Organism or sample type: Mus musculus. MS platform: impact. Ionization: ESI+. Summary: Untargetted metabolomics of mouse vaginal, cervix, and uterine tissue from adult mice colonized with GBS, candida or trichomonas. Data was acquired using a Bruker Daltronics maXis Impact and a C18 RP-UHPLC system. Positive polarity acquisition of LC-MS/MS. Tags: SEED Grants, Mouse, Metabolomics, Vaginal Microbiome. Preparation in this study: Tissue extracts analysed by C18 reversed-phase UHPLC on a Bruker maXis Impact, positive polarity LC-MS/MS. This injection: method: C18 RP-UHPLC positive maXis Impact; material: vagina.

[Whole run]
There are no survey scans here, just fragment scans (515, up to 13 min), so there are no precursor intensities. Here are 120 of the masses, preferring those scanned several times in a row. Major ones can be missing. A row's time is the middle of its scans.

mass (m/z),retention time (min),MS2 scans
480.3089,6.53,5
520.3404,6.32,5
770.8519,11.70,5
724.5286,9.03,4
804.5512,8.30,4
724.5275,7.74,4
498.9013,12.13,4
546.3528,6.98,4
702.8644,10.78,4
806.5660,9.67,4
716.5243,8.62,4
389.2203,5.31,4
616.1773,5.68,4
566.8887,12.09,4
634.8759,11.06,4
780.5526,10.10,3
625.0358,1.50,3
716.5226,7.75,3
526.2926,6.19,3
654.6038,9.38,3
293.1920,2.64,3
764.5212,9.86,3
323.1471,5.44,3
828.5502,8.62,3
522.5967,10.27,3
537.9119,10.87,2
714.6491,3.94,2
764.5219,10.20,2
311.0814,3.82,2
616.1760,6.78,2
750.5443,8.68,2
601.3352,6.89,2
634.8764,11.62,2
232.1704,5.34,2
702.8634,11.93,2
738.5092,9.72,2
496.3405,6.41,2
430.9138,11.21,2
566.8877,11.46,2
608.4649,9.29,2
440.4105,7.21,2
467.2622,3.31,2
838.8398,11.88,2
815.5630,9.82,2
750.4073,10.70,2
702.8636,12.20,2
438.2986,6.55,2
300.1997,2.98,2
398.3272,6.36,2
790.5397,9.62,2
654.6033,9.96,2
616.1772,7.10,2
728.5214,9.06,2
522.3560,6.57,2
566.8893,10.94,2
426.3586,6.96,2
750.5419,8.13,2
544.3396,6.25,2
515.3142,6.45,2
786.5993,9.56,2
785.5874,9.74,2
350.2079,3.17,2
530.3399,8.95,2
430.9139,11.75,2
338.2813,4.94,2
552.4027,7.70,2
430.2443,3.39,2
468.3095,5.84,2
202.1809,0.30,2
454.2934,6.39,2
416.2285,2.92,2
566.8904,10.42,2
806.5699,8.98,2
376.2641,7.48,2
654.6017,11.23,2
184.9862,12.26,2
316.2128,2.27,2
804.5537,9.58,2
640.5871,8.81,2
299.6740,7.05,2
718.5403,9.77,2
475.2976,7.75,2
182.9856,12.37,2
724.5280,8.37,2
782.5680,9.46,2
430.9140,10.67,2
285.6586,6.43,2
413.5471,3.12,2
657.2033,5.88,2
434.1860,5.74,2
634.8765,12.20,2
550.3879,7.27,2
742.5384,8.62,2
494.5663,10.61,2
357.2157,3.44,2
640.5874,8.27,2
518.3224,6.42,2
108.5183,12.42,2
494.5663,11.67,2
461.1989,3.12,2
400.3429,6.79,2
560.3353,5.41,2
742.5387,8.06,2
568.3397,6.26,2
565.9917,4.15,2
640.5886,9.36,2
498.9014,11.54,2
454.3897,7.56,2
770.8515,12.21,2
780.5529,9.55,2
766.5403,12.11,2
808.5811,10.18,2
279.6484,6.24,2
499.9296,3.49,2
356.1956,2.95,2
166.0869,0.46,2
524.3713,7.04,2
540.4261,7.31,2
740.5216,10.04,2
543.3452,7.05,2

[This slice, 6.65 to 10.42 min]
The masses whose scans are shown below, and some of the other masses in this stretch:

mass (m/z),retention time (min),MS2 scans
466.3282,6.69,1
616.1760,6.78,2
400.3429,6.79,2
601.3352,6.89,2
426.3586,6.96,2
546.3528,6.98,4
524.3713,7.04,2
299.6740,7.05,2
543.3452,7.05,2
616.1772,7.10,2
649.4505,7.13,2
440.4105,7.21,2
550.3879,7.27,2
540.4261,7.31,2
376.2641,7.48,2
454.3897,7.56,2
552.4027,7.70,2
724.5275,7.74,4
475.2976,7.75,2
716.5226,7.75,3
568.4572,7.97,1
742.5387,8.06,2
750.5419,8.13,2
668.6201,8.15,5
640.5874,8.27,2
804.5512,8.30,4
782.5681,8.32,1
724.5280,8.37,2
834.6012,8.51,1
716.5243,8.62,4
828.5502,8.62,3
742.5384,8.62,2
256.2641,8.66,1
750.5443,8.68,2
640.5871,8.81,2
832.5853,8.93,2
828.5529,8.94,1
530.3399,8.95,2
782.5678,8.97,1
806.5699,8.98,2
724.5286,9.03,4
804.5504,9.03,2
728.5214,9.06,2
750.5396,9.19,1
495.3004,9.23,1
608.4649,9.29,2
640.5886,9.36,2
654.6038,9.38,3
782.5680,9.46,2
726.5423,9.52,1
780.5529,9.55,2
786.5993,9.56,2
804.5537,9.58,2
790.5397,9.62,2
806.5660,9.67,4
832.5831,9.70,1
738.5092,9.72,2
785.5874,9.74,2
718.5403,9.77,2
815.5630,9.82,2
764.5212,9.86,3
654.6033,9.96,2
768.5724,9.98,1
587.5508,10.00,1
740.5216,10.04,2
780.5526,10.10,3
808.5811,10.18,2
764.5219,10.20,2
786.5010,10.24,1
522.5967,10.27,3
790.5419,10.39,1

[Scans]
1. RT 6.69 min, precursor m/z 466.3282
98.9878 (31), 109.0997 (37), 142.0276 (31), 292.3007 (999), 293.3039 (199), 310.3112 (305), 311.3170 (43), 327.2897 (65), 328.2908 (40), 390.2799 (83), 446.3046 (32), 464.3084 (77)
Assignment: Probably LPE O-18:1, C23H48NO6P, as [M+H]+.
Assigned peaks: m/z 292.3007 C20H38N+ | m/z 310.3112 C20H40NO+ | m/z 327.2897 C20H39O3+ | m/z 390.2799 C20H41NO4P+ (loss of C3H8O2)

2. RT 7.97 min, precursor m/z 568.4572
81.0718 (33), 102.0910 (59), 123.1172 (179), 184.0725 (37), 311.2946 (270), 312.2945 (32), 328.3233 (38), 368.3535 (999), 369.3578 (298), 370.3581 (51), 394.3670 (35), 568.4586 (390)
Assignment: Ion C33H62NO6+, likely [M+H]+ of C33H61NO6; structure open. This scan alone may not settle the call.
Structure candidates for C33H61NO6 [M+H]+, most likely first: CCCCCCCCCCCCCCCCCC(=O)OCCN1C(C)(C)CC(OC(=O)CCC(=O)O)CC1(C)C (in silico), p=0.18 | something else, p=0.82
Assigned peaks: m/z 102.0910 C5H12NO+ | m/z 123.1172 C9H15+ | m/z 311.2946 C20H39O2+ | m/z 368.3535 C23H46NO2+ | m/z 568.4586 C33H62NO6+ (precursor)

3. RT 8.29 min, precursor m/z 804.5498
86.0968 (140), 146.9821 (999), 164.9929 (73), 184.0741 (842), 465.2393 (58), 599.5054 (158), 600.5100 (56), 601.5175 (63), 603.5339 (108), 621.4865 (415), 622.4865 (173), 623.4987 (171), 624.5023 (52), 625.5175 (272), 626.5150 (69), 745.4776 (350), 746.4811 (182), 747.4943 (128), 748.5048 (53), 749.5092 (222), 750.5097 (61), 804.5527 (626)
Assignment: A weak lead: PC 36:4, C44H80NO8P, [M+Na]+.
Assigned peaks: m/z 86.0968 C5H12N+ | m/z 146.9821 C2H5NaO4P+ | m/z 164.9929 C2H7NaO5P+ | m/z 465.2393 C23H39NaO6P+ | m/z 601.5175 C37H70NaO4+ | m/z 745.4776 C41H71NaO8P+ (loss of C3H9N) | m/z 747.4943 C41H73NaO8P+ (loss of C3H7N) | m/z 749.5092 C41H75NaO8P+ (loss of C3H5N) | m/z 804.5527 C44H80NNaO8P+ (precursor)

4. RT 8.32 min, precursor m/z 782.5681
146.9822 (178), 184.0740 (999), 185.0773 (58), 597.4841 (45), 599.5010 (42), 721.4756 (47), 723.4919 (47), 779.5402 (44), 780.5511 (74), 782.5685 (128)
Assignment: Comes out with scan 3, and together they fit one molecule, C44H80NO8P, as [M+Na]+ there and [M+H]+ here. From this scan alone: Ion formula C42H82NNaO8P+; adduct and structure open. This scan alone may not settle the call.
Assigned peaks: m/z 146.9822 C2H5NaO4P+ | m/z 599.5010 C37H68NaO4+ | m/z 782.5685 C42H82NNaO8P+ (precursor)

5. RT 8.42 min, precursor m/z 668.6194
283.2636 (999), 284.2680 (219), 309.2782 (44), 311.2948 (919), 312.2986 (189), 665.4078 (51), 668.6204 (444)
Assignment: Candidate ion formulas, none certain: C41H82NO5+, score 0.83. Under C41H82NO5+: assigned product ions: 311.2948 C20H39O2+, 283.2636 C18H35O2+.

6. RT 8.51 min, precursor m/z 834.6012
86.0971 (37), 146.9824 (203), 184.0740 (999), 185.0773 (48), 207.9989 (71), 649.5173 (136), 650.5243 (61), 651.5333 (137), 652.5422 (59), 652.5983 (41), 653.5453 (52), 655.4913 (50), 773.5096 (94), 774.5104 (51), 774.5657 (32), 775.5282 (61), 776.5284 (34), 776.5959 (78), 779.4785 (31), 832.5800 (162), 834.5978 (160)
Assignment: Probably PC 40:6, C48H84NO8P, as [M+H]+.
Assigned peaks: m/z 649.5173 C36H74O7P+ | m/z 651.5333 C36H76O7P+ | m/z 775.5282 C45H76O8P+ (loss of C3H9N) | m/z 776.5959 C46H83NO6P+ (loss of C2H2O2) | m/z 834.5978 C48H85NO8P+ (precursor)

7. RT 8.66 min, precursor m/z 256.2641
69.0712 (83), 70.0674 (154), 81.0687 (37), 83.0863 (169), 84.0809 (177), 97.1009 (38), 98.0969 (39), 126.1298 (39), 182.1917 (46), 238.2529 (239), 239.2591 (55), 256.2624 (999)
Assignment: Mass differences fit H2O to 238.2529. Candidate ion formulas, none certain: C16H34NO+, score 0.95. The first would be C16H33NO as [M+H]+. Under C16H34NO+: fragments: 238.2529 C16H32N+, 182.1917 C12H24N+, 98.0969 C6H12N+, 97.1009 C7H13+, 84.0809 C5H10N+, 83.0863 C6H11+.

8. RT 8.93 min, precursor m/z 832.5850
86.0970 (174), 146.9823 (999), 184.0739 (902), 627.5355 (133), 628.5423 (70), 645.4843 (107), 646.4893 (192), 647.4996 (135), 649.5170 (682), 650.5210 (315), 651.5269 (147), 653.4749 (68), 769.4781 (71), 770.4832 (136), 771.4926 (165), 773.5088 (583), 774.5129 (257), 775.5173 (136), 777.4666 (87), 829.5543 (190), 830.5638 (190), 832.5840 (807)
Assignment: Ion formula probably C46H84NNaO8P+. Class: Glycerophospholipids.
Assigned peaks: m/z 86.0970 C5H12N+ | m/z 146.9823 C2H5NaO4P+ | m/z 773.5088 C43H75NaO8P+ (loss of C3H9N) | m/z 775.5173 C42H75NNaO8P+• | m/z 832.5840 C46H84NNaO8P+ (precursor)

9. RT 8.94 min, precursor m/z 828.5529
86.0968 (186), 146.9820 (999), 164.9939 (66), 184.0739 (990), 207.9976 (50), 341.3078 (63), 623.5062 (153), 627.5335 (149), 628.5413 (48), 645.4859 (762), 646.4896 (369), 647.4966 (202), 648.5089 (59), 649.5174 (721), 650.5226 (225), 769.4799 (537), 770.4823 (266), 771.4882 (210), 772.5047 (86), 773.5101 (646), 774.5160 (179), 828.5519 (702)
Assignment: Ion formula probably C46H80NNaO8P+.
Assigned peaks: m/z 86.0968 C5H12N+ | m/z 146.9820 C2H5NaO4P+ | m/z 164.9939 C2H7NaO5P+ | m/z 341.3078 C21H41O3+ | m/z 627.5335 C39H72NaO4+ | m/z 648.5089 C37H72NNaO4P+ | m/z 769.4799 C43H71NaO8P+ (loss of C3H9N) | m/z 773.5101 C43H75NaO8P+ (loss of C3H5N) | m/z 828.5519 C46H80NNaO8P+ (precursor)

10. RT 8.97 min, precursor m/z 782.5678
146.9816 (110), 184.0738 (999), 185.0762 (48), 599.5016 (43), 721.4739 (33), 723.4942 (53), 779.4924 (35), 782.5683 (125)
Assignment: Ion formula probably C42H82NNaO8P+.
Assigned peaks: m/z 146.9816 C2H5NaO4P+ | m/z 599.5016 C37H68NaO4+ | m/z 723.4942 C39H73NaO8P+ (loss of C3H9N) | m/z 782.5683 C42H82NNaO8P+ (precursor)

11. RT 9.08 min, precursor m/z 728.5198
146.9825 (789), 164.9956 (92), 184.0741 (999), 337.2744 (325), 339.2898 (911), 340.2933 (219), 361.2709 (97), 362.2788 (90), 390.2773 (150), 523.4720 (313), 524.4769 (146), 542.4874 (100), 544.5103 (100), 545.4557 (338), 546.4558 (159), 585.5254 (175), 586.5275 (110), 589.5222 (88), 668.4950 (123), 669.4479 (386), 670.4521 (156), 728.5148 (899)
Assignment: Mass differences fit C3H9N to 669.4479.

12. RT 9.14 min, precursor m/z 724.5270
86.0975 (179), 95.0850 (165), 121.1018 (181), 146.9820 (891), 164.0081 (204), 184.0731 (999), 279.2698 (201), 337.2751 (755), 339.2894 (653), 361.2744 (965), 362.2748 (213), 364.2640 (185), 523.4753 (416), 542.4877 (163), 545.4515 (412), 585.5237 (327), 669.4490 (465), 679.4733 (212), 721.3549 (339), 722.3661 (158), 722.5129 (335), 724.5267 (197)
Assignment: Ion formula probably C41H75NO7P+.
Assigned peaks: m/z 86.0975 C5H12N+ | m/z 95.0850 C7H11+ | m/z 121.1018 C9H13+ | m/z 279.2698 C19H35O+ | m/z 337.2751 C21H37O3+ | m/z 339.2894 C21H39O3+ | m/z 361.2744 C23H37O3+ | m/z 523.4753 C33H63O4+ | m/z 585.5237 C39H69O3+ | m/z 679.4733 C39H68O7P+ (loss of C2H7N) | m/z 724.5267 C41H75NO7P+ (precursor)

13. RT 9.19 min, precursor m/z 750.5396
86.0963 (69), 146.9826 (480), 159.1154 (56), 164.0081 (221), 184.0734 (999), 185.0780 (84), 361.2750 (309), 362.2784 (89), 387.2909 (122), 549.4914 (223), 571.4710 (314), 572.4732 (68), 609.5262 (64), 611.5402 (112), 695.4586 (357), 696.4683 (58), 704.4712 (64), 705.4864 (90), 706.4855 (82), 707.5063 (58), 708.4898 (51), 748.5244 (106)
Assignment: Ion formula probably C43H77NO7P+. This scan alone may not settle the call.
Assigned peaks: m/z 86.0963 C5H12N+ | m/z 361.2750 C23H37O3+ | m/z 387.2909 C25H39O3+ | m/z 549.4914 C35H65O4+ | m/z 609.5262 C41H69O3+ | m/z 611.5402 C41H71O3+ | m/z 705.4864 C41H70O7P+ (loss of C2H7N) | m/z 706.4855 C40H69NO7P+ (loss of C3H8) | m/z 707.5063 C41H72O7P+ (loss of C2H5N)

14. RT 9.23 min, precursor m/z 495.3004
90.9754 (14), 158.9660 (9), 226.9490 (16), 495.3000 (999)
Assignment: Ion formula C29H45NaO3P+; adduct and structure open. Another ion of the same compound would help confirm this.

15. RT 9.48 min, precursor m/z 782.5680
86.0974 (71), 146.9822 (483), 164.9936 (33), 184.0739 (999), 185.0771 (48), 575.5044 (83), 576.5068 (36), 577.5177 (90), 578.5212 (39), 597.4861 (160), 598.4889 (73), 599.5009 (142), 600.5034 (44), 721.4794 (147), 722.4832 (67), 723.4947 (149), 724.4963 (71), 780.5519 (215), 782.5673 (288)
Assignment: Ion formula probably C42H82NNaO8P+. Class: Glycerophospholipids.
Assigned peaks: m/z 86.0974 C5H12N+ | m/z 146.9822 C2H5NaO4P+ | m/z 577.5177 C35H70NaO4+ | m/z 599.5009 C37H68NaO4+ | m/z 723.4947 C39H73NaO8P+ (loss of C3H9N) | m/z 782.5673 C42H82NNaO8P+ (precursor)

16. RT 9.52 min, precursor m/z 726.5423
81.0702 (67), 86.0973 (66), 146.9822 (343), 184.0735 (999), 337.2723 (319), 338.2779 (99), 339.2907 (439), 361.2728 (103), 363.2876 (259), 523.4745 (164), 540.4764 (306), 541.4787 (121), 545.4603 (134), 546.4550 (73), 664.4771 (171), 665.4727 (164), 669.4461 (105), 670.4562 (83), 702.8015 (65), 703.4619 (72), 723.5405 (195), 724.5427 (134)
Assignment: Ion formula probably C41H77NO7P+. This scan alone may not settle the call.

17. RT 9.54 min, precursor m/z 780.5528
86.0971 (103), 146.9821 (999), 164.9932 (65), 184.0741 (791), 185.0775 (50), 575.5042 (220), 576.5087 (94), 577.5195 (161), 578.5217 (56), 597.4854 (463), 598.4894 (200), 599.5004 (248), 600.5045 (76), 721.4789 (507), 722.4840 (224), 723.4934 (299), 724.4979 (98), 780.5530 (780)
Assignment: A weak lead: PC 34:2, C42H80NO8P, [M+Na]+.
Assigned peaks: m/z 86.0971 C5H12N+ | m/z 146.9821 C2H5NaO4P+ | m/z 164.9932 C2H7NaO5P+ | m/z 599.5004 C37H68NaO4+ | m/z 721.4789 C39H71NaO8P+ (loss of C3H9N) | m/z 723.4934 C39H73NaO8P+ (loss of C3H7N) | m/z 780.5530 C42H80NNaO8P+ (precursor)

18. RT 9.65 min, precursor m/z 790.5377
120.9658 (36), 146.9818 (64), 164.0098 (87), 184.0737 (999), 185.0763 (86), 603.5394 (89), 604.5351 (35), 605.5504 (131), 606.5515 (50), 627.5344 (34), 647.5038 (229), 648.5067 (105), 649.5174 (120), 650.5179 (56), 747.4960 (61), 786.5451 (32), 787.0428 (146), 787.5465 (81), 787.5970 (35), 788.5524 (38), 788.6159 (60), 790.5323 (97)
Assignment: Ion formula probably C45H77NO8P+. Class: Glycerophospholipids. This scan alone may not settle the call.
Assigned peaks: m/z 605.5504 C39H73O4+ | m/z 747.4960 C43H72O8P+ (loss of C2H5N) | m/z 790.5323 C45H77NO8P+ (precursor)

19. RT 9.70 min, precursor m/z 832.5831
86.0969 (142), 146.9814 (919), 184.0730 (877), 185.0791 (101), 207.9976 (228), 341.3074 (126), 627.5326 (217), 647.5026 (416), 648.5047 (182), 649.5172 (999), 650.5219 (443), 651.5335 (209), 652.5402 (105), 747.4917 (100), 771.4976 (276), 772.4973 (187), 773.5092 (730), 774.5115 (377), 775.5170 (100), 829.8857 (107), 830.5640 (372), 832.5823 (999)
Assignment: Ion formula probably C46H84NNaO8P+. Class: Glycerophospholipids.
Assigned peaks: m/z 86.0969 C5H12N+ | m/z 146.9814 C2H5NaO4P+ | m/z 341.3074 C21H41O3+ | m/z 627.5326 C39H72NaO4+ | m/z 652.5402 C37H76NNaO4P+ | m/z 773.5092 C43H75NaO8P+ (loss of C3H9N) | m/z 832.5823 C46H84NNaO8P+ (precursor)

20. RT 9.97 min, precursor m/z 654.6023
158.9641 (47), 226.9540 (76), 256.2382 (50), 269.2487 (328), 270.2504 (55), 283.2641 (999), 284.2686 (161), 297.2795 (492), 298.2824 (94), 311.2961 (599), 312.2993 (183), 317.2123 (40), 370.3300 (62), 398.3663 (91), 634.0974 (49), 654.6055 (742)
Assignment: Ion formula probably C40H80NO5+.
Assigned peaks: m/z 269.2487 C17H33O2+ | m/z 283.2641 C18H35O2+ | m/z 297.2795 C19H37O2+ | m/z 311.2961 C20H39O2+ | m/z 398.3663 C24H48NO3+ | m/z 654.6055 C40H80NO5+ (precursor)

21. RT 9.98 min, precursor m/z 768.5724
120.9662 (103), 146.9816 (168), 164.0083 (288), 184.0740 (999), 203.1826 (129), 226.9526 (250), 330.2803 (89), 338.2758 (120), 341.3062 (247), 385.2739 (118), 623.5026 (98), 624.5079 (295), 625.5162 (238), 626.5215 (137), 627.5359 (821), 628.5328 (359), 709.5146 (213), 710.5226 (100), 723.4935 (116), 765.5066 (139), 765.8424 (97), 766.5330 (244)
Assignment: Not annotated.

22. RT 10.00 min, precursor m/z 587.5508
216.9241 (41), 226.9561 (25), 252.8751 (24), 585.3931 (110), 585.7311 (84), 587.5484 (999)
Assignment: Ion formula probably C36H72N2NaO2+. Another ion of the same compound would help confirm this.

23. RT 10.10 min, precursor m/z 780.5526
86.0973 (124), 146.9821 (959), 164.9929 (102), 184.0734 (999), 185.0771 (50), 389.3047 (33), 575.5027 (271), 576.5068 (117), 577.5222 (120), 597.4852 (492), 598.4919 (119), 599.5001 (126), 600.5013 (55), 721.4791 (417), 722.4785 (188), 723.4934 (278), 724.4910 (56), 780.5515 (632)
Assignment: Ion formula probably C42H80NNaO8P+.
Assigned peaks: m/z 86.0973 C5H12N+ | m/z 146.9821 C2H5NaO4P+ | m/z 164.9929 C2H7NaO5P+ | m/z 577.5222 C37H69O4+ | m/z 721.4791 C39H71NaO8P+ (loss of C3H9N) | m/z 722.4785 C38H70NNaO8P+ (loss of C4H10) | m/z 723.4934 C39H73NaO8P+ (loss of C3H7N) | m/z 724.4910 C38H72NNaO8P+ (loss of C4H8) | m/z 780.5515 C42H80NNaO8P+ (precursor)

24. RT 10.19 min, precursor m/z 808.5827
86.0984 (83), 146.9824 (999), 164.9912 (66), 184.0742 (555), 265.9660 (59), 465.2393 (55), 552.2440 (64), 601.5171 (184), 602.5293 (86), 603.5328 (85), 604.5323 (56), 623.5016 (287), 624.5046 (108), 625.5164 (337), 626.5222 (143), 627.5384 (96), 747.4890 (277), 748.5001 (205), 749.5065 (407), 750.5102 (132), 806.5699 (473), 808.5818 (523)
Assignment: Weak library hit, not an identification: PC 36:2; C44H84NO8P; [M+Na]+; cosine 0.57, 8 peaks.

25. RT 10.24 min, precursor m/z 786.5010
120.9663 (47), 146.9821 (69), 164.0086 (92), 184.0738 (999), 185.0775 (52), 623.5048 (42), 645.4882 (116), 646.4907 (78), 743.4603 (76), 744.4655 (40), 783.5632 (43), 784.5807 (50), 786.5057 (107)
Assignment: Ion formula probably C43H74NNaO8P+. This scan alone may not settle the call.
Assigned peaks: m/z 146.9821 C2H5NaO4P+ | m/z 164.0086 C2H8NNaO4P+ | m/z 786.5057 C43H74NNaO8P+ (precursor)

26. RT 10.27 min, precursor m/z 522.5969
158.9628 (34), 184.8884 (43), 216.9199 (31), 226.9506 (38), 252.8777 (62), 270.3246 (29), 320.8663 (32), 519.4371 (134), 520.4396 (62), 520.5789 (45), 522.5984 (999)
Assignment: Ion formula probably C36H76N+.

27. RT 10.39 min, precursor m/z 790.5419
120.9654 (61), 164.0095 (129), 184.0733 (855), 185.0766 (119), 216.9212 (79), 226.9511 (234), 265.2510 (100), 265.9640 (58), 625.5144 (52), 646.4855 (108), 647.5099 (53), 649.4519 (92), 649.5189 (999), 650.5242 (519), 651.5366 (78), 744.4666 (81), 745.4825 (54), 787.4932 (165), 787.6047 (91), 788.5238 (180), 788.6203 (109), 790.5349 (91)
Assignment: Ion formula C45H77NO8P+; adduct and structure open.

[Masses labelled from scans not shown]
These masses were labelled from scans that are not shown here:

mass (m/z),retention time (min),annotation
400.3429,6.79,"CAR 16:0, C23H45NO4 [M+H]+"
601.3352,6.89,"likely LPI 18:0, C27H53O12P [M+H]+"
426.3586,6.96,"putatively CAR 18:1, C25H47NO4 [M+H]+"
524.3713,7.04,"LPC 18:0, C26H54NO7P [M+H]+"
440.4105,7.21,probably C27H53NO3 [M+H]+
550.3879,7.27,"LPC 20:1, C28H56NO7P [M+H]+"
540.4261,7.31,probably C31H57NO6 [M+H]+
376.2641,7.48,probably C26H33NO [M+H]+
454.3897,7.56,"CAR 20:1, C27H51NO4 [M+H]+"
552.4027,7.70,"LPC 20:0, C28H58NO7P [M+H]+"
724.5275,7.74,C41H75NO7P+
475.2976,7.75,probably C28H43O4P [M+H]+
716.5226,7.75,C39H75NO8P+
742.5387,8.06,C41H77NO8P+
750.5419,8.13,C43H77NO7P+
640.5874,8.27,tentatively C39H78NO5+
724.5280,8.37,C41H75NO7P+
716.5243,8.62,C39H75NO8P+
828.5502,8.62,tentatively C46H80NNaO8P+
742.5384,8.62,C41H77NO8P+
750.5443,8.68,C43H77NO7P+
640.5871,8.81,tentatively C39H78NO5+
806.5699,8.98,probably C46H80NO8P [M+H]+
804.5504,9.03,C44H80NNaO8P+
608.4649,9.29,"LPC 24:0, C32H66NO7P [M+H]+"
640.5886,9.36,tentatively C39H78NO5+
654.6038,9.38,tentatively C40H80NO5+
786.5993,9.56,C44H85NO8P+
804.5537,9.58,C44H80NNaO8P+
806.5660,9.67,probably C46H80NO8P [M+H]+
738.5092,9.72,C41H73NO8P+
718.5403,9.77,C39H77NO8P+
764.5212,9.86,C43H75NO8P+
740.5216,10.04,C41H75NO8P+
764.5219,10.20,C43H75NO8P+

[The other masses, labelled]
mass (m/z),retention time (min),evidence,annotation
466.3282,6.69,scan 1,"likely LPE O-18:1, C23H48NO6P [M+H]+"
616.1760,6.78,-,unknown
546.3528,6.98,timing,probably [M+Na]+ of the molecule that gives 524.3713 (LPC 18:0)
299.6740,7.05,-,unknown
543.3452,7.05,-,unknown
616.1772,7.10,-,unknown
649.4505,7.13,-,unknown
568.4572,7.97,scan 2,probably C33H61NO6 [M+H]+
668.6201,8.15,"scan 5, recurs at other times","unknown (perhaps background, or a peak's tail)"
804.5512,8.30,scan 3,"tentatively PC 36:4, C44H80NO8P [M+Na]+"
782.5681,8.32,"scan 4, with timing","probably C42H82NNaO8P+, though it may just be [M+H]+ of the molecule that gives 804.5512 (tentatively PC 36:4)"
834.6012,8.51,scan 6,"likely PC 40:6, C48H84NO8P [M+H]+"
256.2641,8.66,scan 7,unknown
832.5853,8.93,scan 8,tentatively C46H84NNaO8P+
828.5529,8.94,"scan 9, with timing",probably [M+Na]+ of the molecule that gives 806.5699 (C46H80NO8P)
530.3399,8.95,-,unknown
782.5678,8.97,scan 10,tentatively C42H82NNaO8P+
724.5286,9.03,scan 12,tentatively C41H75NO7P+
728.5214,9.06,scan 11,unknown
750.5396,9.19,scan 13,tentatively C43H77NO7P+
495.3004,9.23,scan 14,probably C29H45NaO3P+
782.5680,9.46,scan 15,tentatively C42H82NNaO8P+
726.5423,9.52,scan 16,tentatively C41H77NO7P+
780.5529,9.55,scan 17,"tentatively PC 34:2, C42H80NO8P [M+Na]+"
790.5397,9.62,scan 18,tentatively C45H77NO8P+
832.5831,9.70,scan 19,tentatively C46H84NNaO8P+
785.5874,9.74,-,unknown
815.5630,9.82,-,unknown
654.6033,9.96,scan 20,tentatively C40H80NO5+
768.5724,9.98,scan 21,unknown
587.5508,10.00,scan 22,tentatively C36H72N2NaO2+
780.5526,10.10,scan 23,tentatively C42H80NNaO8P+
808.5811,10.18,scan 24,unknown
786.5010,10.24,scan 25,tentatively C43H74NNaO8P+
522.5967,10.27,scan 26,tentatively C36H76N+
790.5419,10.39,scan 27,probably C45H77NO8P+

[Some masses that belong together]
- At 7.04 min, 2 masses probably come from one molecule, LPC 18:0 (C26H54NO7P): 524.3713 [M+H]+ and 546.3528 [M+Na]+.
- At 8.98 min, 2 masses probably come from one molecule, C46H80NO8P: 806.5699 [M+H]+ and 828.5529 [M+Na]+.